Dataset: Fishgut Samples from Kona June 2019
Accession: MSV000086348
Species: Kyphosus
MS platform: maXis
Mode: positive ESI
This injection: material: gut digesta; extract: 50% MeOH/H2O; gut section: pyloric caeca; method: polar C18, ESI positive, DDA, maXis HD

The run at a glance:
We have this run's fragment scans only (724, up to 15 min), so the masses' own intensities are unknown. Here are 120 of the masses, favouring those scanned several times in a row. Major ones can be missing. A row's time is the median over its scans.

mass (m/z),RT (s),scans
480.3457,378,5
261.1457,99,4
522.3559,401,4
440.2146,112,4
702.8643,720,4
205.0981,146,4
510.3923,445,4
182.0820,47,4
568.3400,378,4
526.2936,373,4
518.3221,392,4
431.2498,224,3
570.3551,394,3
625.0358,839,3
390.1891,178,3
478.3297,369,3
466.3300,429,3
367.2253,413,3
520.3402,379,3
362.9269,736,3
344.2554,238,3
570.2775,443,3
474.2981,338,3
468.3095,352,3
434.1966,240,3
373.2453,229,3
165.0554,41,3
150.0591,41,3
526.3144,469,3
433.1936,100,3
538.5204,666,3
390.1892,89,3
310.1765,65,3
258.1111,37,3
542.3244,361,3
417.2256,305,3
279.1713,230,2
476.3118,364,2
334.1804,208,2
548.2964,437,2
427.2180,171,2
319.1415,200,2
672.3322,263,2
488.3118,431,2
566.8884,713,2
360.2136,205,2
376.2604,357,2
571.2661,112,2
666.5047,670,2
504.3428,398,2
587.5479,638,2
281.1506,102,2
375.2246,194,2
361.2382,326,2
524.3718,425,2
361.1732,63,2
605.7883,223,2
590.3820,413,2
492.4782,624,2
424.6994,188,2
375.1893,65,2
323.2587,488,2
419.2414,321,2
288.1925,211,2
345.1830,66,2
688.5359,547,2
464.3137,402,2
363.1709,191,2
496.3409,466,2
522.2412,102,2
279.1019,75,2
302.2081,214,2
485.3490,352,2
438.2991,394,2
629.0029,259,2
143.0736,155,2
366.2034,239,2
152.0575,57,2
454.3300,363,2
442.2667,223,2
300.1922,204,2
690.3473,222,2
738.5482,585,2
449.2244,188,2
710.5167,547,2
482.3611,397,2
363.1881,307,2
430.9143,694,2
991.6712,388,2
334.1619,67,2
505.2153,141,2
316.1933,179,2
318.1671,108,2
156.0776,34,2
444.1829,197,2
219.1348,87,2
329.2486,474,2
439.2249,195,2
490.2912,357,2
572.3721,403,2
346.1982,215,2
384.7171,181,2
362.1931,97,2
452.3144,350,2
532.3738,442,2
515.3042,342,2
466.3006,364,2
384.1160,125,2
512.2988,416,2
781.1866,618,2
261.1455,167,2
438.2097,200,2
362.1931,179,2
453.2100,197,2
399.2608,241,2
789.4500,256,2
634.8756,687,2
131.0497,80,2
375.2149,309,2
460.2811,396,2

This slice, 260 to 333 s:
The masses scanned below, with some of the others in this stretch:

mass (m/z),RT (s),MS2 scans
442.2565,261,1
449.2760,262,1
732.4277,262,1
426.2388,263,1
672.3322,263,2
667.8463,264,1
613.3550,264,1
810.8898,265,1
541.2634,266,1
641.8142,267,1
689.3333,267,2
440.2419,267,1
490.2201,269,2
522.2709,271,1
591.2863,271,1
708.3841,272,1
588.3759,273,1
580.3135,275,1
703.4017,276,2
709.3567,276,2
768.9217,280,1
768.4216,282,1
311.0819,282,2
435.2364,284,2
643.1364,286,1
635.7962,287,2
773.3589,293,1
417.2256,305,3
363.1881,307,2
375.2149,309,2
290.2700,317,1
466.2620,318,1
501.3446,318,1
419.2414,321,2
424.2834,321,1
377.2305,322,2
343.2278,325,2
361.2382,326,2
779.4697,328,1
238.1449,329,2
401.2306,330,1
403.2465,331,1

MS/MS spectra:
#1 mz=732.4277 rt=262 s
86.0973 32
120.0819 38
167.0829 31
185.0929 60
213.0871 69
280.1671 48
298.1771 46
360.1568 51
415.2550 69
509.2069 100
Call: Ion formula probably C36H58N7O9+.
Peak formulas, by exact mass:
280.1671 = C14H22N3O3+
213.0871 = C9H13N2O4+
185.0929 = C8H13N2O3+
167.0829 = C8H11N2O2+
86.0973 = C5H12N+

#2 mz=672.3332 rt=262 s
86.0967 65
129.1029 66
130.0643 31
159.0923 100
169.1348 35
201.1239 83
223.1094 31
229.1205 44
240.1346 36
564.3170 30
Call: Low-mass fragments fit 159.0923 C10H11N2+, 86.0967 C5H12N+.

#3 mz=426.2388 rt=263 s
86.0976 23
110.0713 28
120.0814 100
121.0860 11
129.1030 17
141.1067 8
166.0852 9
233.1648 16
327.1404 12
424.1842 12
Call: Tentatively Leu-Phe-Phe, CC(C)CC(N)C(=O)NC(Cc1ccccc1)C(=O)NC(Cc1ccccc1)C(=O)O or a related isomer (C24H31N3O4, [M+H]+).
Peak formulas, by exact mass:
233.1648 = C14H21N2O+
110.0713 = C5H8N3+
86.0976 = C5H12N+
Possible structures for C24H31N3O4 [M+H]+ (probability):
Leu-Phe-Phe, CC(C)CC(N)C(=O)NC(Cc1ccccc1)C(=O)NC(Cc1ccccc1)C(=O)O: 29%
Phe-Leu-Phe, CC(C)CC(NC(=O)C(N)Cc1ccccc1)C(=O)NC(Cc1ccccc1)C(=O)O: 18%
Phe-Phe-Leu, CC(C)CC(NC(=O)C(Cc1ccccc1)NC(=O)C(N)Cc1ccccc1)C(=O)O: 6%
Ile-Phe-Phe, CCC(C)C(N)C(=O)NC(Cc1ccccc1)C(=O)NC(Cc1ccccc1)C(=O)O: 4%
Phe-Ile-Phe, CCC(C)C(NC(=O)C(N)Cc1ccccc1)C(=O)NC(Cc1ccccc1)C(=O)O: 4%
not listed: 39%

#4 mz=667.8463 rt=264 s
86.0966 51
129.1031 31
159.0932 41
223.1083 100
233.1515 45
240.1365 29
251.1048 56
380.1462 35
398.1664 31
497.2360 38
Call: Low-mass fragments fit 86.0966 C5H12N+.

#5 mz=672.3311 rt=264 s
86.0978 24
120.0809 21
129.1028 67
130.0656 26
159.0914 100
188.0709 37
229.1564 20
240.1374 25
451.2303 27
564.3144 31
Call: Low-mass fragments fit 130.0656 C9H8N+, 86.0978 C5H12N+.

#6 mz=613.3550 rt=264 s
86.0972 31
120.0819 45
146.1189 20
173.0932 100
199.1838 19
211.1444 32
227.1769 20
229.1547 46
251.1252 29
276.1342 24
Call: Low-mass fragments fit 86.0972 C5H12N+.

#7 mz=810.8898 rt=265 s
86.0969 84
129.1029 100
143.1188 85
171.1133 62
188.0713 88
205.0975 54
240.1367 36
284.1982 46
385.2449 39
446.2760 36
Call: Low-mass fragments fit 86.0969 C5H12N+.

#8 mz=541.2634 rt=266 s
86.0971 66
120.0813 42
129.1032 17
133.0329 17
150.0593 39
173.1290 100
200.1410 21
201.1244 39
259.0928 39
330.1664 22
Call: Low-mass fragments fit 86.0971 C5H12N+.

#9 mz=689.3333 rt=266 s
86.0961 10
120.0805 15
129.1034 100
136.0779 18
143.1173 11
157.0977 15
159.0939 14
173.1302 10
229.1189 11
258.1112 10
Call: Low-mass fragments fit 86.0961 C5H12N+.

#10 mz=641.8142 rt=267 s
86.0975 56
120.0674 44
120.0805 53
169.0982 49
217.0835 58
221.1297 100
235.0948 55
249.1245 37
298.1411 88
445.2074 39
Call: Low-mass fragments fit 86.0975 C5H12N+.

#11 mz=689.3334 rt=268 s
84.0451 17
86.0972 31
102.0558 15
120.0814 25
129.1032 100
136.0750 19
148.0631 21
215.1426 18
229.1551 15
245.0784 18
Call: Low-mass fragments fit 102.0558 C4H8NO2+, 86.0972 C5H12N+, 84.0451 C4H6NO+.

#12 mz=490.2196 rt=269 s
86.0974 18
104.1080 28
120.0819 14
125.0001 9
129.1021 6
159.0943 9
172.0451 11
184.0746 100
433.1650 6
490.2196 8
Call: Low-mass fragments fit 104.1080 C5H14NO+, 86.0974 C5H12N+.

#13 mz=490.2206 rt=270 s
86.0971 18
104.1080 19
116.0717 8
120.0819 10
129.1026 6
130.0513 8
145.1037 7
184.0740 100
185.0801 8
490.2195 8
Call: Low-mass fragments fit 130.0513 C5H8NO3+, 116.0717 C5H10NO2+, 104.1080 C5H14NO+, 86.0971 C5H12N+.

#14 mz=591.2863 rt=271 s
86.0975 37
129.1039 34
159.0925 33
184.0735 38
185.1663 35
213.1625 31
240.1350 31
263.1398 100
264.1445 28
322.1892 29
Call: Low-mass fragments fit 86.0975 C5H12N+.

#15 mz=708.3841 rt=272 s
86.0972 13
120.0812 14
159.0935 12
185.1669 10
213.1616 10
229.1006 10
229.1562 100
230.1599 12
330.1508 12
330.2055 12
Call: Low-mass fragments fit 86.0972 C5H12N+.

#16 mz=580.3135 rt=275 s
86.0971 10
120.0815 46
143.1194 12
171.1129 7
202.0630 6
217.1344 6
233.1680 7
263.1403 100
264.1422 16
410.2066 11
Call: Low-mass fragments fit 143.1194 C7H15N2O+, 86.0971 C5H12N+.

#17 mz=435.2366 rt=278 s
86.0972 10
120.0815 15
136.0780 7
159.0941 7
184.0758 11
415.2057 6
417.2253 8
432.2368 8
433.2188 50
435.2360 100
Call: Mass differences fit H2O to 417.2253. Low-mass fragments fit 86.0972 C5H12N+.

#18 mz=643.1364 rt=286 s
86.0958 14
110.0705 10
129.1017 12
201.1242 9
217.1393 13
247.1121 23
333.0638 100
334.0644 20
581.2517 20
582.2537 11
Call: Likely Sulfadimethoxine, COc1cc(NS(=O)(=O)c2ccc(N)cc2)nc(OC)n1 (C12H14N4O4S, [2M+Na]+). Class: Benzene and substituted derivatives. This ion alone may not settle the call.
Peak formulas, by exact mass:
201.1242 = C9H17N2O3+
110.0705 = C3H9N3Na+
86.0958 = C5H12N+

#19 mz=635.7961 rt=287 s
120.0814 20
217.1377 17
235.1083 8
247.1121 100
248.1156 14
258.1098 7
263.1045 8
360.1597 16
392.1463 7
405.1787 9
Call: Unassigned.

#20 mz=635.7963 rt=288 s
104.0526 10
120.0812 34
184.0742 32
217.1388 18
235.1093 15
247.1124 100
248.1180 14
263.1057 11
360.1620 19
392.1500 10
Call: No confident match or formula.

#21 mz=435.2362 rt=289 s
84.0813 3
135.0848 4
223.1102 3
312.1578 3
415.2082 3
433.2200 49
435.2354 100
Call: Ion formula probably C22H36NaO7+. This scan alone may not settle the call.

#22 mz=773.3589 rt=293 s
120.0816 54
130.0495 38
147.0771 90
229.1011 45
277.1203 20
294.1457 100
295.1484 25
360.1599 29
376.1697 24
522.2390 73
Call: Unassigned.

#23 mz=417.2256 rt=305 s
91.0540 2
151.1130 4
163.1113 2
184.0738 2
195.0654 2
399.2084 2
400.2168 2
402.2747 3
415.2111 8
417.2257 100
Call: Ion formula probably C22H34NaO6+. This scan alone may not settle the call.

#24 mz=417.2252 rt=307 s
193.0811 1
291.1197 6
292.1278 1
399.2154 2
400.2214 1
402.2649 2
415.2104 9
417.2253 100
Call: Ion formula probably C22H34NaO6+.

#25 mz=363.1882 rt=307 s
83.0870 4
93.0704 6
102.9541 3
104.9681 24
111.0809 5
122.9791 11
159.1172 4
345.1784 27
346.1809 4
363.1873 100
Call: Mass differences fit H2O to 345.1784. Low-mass fragments fit 93.0704 C7H9+, 83.0870 C6H11+.

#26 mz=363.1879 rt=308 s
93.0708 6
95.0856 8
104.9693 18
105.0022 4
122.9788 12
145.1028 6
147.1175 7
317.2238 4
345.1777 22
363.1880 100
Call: Mass differences fit H2O to 345.1777. Low-mass fragments fit 147.1175 C11H15+, 145.1028 C11H13+, 93.0708 C7H9+.

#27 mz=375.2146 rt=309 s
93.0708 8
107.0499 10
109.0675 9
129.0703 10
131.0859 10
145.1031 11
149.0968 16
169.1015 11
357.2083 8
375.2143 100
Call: Low-mass fragments fit 145.1031 C11H13+, 131.0859 C10H11+, 129.0703 C10H9+, 93.0708 C7H9+.

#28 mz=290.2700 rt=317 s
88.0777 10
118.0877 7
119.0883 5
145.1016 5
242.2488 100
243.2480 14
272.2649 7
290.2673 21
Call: C16H36NO3+; most likely C16H35NO3 as [M+H]+. No structure assigned. Class: Organonitrogen compounds.
Peak formulas, by exact mass:
290.2673 = precursor
242.2488 = C15H32NO+ (CH4O2 lost)
118.0877 = C5H12NO2+
Possible structures for C16H35NO3 [M+H]+ (probability):
N,N-bis(2-hydroxyethyl)dodecan-1-amine oxide, CCCCCCCCCCCC[N+]([O-])(CCO)CCO: 46%
not listed: 54%

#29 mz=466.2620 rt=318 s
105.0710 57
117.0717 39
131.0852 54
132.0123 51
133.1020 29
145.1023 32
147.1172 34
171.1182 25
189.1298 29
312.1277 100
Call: C25H40NO5S+; most likely C25H39NO5S as [M+H]+. No structure assigned.
Peak formulas, by exact mass:
312.1277 = C15H22NO4S+
189.1298 = C13H17O+
171.1182 = C13H15+
147.1172 = C11H15+
145.1023 = C11H13+
133.1020 = C10H13+
132.0123 = C4H6NO2S+
131.0852 = C10H11+
117.0717 = C9H9+
105.0710 = C8H9+

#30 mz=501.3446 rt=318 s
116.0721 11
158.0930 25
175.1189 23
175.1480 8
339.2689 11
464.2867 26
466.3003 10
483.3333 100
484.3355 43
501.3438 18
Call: Mass differences fit H2O to 483.3333. Low-mass fragments fit 116.0721 C5H10NO2+.

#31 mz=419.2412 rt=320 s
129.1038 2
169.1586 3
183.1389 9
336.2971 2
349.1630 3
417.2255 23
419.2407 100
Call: Ranked ion formulas (unconfirmed): C19H35N2O8+ 0.17.

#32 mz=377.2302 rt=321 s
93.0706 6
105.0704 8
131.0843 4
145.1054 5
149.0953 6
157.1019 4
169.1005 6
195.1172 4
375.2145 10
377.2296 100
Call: Ion formula C20H34NaO5+; adduct and structure open. Class: Fatty Acyls.
Peak formulas, by exact mass:
377.2296 = precursor
195.1172 = C15H15+
157.1019 = C12H13+
149.0953 = C8H14NaO+
105.0704 = C8H9+
93.0706 = C7H9+

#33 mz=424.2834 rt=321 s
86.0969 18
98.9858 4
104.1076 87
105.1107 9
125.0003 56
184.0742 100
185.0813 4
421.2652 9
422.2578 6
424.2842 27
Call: Tentatively the lipid LPC O-12:1 (C20H42NO6P, [M+H]+).
Peak formulas, by exact mass:
424.2842 = precursor
184.0742 = C5H15NO4P+
125.0003 = C2H6O4P+
104.1076 = C5H14NO+
86.0969 = C5H12N+

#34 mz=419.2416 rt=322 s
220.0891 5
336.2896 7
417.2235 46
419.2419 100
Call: Ion formula probably C22H36NaO6+. This scan alone may not settle the call.

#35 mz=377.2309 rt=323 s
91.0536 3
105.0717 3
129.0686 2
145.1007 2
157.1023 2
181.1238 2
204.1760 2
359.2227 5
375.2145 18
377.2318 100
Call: Ion formula C20H34NaO5+; adduct and structure open. Class: Fatty Acyls.
Peak formulas, by exact mass:
377.2318 = precursor
359.2227 = C20H32NaO4+ (H2O lost)
181.1238 = C11H17O2+
157.1023 = C12H13+
105.0717 = C8H9+

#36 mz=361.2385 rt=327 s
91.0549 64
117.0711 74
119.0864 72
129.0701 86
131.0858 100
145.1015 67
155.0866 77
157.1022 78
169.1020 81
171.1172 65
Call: C22H33O4+; most likely C22H32O4 as [M+H]+. No structure assigned.
Peak formulas, by exact mass:
171.1172 = C13H15+
169.1020 = C13H13+
157.1022 = C12H13+
155.0866 = C12H11+
145.1015 = C11H13+
131.0858 = C10H11+
129.0701 = C10H9+
119.0864 = C9H11+
117.0711 = C9H9+
91.0549 = C7H7+

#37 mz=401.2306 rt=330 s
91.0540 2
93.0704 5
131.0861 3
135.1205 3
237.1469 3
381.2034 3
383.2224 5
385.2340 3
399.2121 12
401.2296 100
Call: Ion formula probably C22H34NaO5+.

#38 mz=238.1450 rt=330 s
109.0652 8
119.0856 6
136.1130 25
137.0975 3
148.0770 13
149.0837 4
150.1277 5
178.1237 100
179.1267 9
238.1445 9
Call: C13H20NO3+; most likely C13H19NO3 as [M+H]+. No structure assigned.
Peak formulas, by exact mass:
238.1445 = precursor
178.1237 = C11H16NO+ (C2H4O2 lost)
150.1277 = C10H16N+ (C3H4O3 lost)
148.0770 = C9H10NO+ (C4H10O2 lost)
136.1130 = C9H14N+
119.0856 = C9H11+
109.0652 = C7H9O+

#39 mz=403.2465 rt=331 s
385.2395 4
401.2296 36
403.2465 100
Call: Ion formula probably C22H36NaO5+.

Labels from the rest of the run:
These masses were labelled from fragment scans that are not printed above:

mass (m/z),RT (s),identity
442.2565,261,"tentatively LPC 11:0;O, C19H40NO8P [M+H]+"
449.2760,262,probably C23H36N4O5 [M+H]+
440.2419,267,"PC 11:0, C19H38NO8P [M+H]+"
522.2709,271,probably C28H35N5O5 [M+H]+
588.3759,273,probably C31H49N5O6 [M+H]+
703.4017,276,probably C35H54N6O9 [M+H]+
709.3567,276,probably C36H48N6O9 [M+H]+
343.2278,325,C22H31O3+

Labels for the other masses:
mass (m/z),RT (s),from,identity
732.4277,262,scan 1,tentatively C36H58N7O9+
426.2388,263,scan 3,"tentatively Leu-Phe-Phe or an isomer, C24H31N3O4 [M+H]+"
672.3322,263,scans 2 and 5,unassigned
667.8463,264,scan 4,unassigned
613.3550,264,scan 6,unassigned
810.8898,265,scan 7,unassigned
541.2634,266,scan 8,unassigned
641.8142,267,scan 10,unassigned
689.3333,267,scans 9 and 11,unassigned
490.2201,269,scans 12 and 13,unassigned
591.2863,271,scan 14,unassigned
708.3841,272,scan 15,unassigned
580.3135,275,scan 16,unassigned
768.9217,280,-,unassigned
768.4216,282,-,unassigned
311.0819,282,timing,"probably [M+H]+ of the molecule that gives 643.1364 (likely Sulfadimethoxine), often an added standard"
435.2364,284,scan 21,tentatively C22H36NaO7+
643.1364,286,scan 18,"likely Sulfadimethoxine, C12H14N4O4S [2M+Na]+, often an added standard"
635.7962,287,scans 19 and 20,unassigned
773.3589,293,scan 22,unassigned
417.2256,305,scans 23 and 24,tentatively C22H34NaO6+
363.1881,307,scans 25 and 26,unassigned
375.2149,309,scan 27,unassigned
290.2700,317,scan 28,probably C16H35NO3 [M+H]+
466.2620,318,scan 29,probably C25H39NO5S [M+H]+
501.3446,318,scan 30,unassigned
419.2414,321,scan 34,tentatively C22H36NaO6+
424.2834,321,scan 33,"tentatively LPC O-12:1, C20H42NO6P [M+H]+"
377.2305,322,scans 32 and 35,C20H34NaO5+
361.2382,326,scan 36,probably C22H32O4 [M+H]+
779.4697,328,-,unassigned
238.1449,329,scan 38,probably C13H19NO3 [M+H]+
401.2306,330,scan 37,tentatively C22H34NaO5+
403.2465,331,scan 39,tentatively C22H36NaO5+

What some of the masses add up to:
- At 286 s, 2 masses probably come from one molecule, likely Sulfadimethoxine (C12H14N4O4S), often an added standard: 643.1364 [2M+Na]+ and 311.0819 [M+H]+.